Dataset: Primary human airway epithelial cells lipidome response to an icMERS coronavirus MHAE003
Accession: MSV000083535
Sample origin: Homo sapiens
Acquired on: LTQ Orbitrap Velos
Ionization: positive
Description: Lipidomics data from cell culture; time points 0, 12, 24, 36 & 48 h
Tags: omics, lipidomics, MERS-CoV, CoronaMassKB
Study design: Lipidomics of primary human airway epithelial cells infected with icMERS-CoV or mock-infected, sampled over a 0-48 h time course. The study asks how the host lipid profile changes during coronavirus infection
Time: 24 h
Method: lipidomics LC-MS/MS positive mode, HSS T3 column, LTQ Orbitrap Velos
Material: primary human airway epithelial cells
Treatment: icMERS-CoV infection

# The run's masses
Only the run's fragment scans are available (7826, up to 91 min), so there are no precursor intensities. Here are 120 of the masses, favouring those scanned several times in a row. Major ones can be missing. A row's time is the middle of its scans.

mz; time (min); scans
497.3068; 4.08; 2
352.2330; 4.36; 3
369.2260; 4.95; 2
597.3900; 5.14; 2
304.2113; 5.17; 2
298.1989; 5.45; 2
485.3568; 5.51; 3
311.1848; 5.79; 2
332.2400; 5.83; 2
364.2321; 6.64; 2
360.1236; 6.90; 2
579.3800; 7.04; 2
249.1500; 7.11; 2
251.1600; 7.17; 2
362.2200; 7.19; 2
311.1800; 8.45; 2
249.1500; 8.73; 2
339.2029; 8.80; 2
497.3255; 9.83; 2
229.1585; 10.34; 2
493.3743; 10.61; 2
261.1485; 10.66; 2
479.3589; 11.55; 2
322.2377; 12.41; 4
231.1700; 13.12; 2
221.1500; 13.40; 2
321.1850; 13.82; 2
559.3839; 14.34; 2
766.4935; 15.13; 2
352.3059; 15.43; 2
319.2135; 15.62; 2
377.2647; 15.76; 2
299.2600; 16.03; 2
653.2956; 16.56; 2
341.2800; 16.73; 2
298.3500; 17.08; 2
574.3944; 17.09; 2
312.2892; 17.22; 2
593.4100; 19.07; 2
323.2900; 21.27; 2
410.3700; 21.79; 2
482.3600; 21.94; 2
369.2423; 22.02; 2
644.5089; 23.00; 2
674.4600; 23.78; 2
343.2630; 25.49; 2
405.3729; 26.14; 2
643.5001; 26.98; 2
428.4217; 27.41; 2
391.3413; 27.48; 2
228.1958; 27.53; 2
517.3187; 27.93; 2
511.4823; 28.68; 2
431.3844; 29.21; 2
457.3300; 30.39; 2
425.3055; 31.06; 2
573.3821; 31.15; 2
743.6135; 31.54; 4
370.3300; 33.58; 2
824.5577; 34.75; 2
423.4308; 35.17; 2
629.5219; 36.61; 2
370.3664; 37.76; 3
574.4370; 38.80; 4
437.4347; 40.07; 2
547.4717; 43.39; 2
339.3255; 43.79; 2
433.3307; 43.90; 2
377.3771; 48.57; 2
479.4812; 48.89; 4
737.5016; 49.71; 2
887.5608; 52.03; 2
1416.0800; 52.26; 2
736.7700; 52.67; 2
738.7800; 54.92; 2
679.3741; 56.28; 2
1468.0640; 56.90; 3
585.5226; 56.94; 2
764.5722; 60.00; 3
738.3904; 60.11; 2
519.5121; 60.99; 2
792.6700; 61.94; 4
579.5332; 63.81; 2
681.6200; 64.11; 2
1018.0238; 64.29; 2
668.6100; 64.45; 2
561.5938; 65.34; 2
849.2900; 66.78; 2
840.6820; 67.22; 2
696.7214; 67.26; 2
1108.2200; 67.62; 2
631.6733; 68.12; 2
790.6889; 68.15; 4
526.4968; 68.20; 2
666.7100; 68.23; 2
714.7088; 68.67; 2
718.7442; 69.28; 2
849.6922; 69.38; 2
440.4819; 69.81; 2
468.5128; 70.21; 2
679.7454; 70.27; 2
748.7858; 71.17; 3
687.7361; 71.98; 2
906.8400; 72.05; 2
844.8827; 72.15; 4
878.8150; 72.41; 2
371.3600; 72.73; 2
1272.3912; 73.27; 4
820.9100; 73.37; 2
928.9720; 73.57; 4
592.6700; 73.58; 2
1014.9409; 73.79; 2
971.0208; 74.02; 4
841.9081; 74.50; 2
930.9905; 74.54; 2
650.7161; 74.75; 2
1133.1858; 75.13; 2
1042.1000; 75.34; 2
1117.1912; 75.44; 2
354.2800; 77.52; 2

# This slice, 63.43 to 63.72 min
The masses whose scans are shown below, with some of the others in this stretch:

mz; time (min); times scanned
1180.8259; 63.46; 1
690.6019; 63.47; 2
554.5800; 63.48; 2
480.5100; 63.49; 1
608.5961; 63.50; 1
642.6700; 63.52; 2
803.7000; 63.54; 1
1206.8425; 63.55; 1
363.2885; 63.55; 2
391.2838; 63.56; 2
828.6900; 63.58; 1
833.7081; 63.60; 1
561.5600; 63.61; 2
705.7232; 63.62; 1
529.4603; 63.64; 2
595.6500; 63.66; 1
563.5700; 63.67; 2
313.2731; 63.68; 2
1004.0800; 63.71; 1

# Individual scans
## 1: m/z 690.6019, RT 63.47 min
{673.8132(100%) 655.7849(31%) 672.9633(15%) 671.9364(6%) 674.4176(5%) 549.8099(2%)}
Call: Composition C43H80NO5+; not identified further. A better scan would help confirm this. Some main peaks are unassigned, so the spectrum may be mixed.

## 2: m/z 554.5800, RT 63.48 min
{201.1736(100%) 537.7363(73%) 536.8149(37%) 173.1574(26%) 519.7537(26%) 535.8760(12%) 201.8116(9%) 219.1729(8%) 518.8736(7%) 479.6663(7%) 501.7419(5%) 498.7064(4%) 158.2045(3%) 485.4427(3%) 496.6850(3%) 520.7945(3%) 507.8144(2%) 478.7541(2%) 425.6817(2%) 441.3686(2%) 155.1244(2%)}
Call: Likely inorganic or metal-containing ion.

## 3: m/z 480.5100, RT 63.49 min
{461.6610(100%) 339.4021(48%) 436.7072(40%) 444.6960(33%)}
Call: Likely inorganic or metal-containing ion.

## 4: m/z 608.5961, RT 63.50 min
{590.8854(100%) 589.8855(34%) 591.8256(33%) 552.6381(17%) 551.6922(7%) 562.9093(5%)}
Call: Ion formula probably C39H78NO3+. A better scan would help confirm this.

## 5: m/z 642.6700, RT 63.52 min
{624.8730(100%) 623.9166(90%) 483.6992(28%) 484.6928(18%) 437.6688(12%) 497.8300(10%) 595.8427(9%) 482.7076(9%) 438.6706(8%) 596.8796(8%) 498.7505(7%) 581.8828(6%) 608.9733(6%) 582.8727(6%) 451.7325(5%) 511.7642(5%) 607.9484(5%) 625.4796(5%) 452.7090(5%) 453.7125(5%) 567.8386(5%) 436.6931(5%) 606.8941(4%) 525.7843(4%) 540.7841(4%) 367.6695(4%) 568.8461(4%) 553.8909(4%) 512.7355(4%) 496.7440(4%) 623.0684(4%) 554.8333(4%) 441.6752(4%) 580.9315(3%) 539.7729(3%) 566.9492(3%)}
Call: Likely inorganic or metal-containing ion.

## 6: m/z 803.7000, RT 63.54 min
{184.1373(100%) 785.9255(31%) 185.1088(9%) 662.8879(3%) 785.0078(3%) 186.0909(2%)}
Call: Ion C46H96N2O6P+, likely [M+H]+ of C46H95N2O6P; structure open. A better scan would help confirm this.

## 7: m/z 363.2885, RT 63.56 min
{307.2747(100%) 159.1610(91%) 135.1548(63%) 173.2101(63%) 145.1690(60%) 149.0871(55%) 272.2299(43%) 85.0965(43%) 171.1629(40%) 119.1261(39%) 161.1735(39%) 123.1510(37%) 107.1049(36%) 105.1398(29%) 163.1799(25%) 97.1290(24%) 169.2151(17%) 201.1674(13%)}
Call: Composition C23H39O3+; not identified further. A better scan would help confirm this. Some main peaks are unassigned, so the spectrum may be mixed.

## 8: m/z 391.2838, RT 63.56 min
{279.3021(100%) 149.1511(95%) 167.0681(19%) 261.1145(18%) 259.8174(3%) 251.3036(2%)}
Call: Ion formula probably C24H39O4+. A better scan would help confirm this. Some main peaks are unassigned, so the spectrum may be mixed.

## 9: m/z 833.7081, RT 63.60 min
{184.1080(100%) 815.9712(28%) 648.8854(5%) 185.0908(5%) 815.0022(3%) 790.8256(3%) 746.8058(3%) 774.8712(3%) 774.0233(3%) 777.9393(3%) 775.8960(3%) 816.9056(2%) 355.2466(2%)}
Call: Ion formula probably C47H98N2O7P+. A better scan would help confirm this.

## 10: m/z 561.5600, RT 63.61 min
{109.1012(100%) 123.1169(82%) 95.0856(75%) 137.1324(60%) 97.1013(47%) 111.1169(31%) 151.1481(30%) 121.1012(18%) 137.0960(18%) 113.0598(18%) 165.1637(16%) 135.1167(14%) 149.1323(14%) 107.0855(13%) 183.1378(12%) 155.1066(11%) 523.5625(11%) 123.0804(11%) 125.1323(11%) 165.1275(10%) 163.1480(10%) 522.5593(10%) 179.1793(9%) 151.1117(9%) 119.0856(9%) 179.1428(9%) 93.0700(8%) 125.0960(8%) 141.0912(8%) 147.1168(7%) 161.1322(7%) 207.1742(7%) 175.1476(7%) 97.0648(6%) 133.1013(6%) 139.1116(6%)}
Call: Ion C38H73O2+, likely [M+H]+ of C38H72O2; structure open.
Peak formulas, by exact mass:
- 93.0700 = C7H9+
- 95.0856 = C7H11+
- 97.0648 = C6H9O+
- 97.1013 = C7H13+
- 107.0855 = C8H11+
- 109.1012 = C8H13+
- 111.1169 = C8H15+
- 113.0598 = C6H9O2+
- 119.0856 = C9H11+
- 121.1012 = C9H13+
- 123.0804 = C8H11O+
- 123.1169 = C9H15+
- 125.0960 = C8H13O+
- 125.1323 = C9H17+
- 133.1013 = C10H13+
- 135.1167 = C10H15+
- 137.0960 = C9H13O+
- 137.1324 = C10H17+
- 139.1116 = C9H15O+
- 141.0912 = C8H13O2+
- 147.1168 = C11H15+
- 149.1323 = C11H17+
- 151.1117 = C10H15O+
- 151.1481 = C11H19+
- 155.1066 = C9H15O2+
- 161.1322 = C12H17+
- 163.1480 = C12H19+
- 165.1275 = C11H17O+
- 165.1637 = C12H21+
- 175.1476 = C13H19+
- 179.1428 = C12H19O+
- 179.1793 = C13H23+
- 183.1378 = C11H19O2+
- 207.1742 = C14H23O+

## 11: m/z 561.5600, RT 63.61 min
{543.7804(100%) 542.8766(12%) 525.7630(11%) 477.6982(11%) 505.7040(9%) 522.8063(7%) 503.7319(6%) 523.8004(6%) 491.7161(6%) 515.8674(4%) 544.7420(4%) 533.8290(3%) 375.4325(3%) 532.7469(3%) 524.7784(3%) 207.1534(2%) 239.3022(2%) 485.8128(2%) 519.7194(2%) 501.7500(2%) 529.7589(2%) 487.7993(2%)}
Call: Likely inorganic or metal-containing ion.

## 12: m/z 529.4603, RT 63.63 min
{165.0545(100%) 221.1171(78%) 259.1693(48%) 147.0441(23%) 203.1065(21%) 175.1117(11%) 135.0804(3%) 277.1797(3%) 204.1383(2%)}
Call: Tentatively CCCCCCCCCCCCCCCCCCOC(=O)C=Cc1cc(C(C)(C)C)c(O)c(C(C)(C)C)c1 or a related isomer (C35H60O3, [M+H]+). Likely class: Fatty Acyls.
Peak formulas, by exact mass:
- 147.0441 = C9H7O2+
- 165.0545 = C9H9O3+
- 175.1117 = C12H15O+
- 203.1065 = C13H15O2+
- 221.1171 = C13H17O3+
- 259.1693 = C17H23O2+

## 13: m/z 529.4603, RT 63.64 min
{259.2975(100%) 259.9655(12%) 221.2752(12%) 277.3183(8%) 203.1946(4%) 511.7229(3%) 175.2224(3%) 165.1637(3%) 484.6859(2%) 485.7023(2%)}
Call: Composition C35H61O3+; not identified further. A better scan would help confirm this. Some main peaks are unassigned, so the spectrum may be mixed.

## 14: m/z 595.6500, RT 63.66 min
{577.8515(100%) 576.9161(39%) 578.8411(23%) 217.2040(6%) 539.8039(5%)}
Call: Likely inorganic or metal-containing ion.

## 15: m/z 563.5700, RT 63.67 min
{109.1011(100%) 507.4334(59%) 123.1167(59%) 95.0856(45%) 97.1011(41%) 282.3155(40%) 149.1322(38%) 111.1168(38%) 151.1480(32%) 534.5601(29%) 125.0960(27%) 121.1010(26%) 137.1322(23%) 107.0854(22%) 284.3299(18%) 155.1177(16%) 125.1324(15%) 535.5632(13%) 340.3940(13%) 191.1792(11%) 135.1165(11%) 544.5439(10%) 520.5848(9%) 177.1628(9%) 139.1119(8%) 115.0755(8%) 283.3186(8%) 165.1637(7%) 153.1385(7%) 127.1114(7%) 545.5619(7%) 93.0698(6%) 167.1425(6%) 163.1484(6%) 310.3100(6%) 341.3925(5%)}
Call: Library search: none. Formula: undetermined. Fragments with one fitting formula: 165.1637 C12H21+, 163.1484 C12H19+, 153.1385 C9H17N2+, 151.1480 C11H19+, 149.1322 C11H17+, 137.1322 C10H17+, 135.1165 C10H15+, 125.1324 C9H17+, 123.1167 C9H15+, 121.1010 C9H13+, 111.1168 C8H15+, 109.1011 C8H13+, 107.0854 C8H11+, 97.1011 C7H13+, 95.0856 C7H11+, 93.0698 C7H9+.

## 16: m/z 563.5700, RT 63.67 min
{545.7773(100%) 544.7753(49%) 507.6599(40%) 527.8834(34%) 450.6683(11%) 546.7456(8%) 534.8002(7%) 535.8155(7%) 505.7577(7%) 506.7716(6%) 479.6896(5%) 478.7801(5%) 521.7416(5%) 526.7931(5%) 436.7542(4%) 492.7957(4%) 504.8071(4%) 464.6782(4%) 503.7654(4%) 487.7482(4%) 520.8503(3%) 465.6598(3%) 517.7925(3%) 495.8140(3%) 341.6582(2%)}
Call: Likely inorganic or metal-containing ion.

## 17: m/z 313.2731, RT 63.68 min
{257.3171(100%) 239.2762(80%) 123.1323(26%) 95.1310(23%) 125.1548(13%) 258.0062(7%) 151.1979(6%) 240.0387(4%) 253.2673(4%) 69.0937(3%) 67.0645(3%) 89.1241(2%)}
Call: Composition C19H37O3+; not identified further. A better scan would help confirm this. Some main peaks are unassigned, so the spectrum may be mixed.

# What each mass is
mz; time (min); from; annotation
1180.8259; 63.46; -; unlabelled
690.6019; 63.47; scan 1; probably C43H80NO5+ (the spectrum may be mixed)
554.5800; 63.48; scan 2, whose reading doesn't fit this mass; unlabelled
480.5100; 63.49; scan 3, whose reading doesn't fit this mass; unlabelled
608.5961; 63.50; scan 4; tentatively C39H78NO3+
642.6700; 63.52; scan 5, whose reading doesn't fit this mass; unlabelled
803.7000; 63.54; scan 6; probably C46H95N2O6P [M+H]+
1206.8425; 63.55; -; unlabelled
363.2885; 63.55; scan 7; probably C23H39O3+ (the spectrum may be mixed)
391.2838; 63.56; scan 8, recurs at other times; tentatively C24H39O4+ (the spectrum may be mixed) (perhaps background, or a peak's tail)
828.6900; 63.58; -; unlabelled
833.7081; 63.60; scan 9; tentatively C47H98N2O7P+
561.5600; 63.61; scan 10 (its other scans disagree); probably C38H72O2 [M+H]+
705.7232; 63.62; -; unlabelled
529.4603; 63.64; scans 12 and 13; tentatively CCCCCCCCCCCCCCCCCCOC(=O)C=Cc1cc(C(C)(C)C)c(O)c(C(C)(C)C)c1 or an isomer, C35H60O3 [M+H]+, usually a lab contaminant
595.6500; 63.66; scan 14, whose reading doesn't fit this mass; unlabelled
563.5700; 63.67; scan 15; unlabelled
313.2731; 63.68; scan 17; probably C19H37O3+ (the spectrum may be mixed)
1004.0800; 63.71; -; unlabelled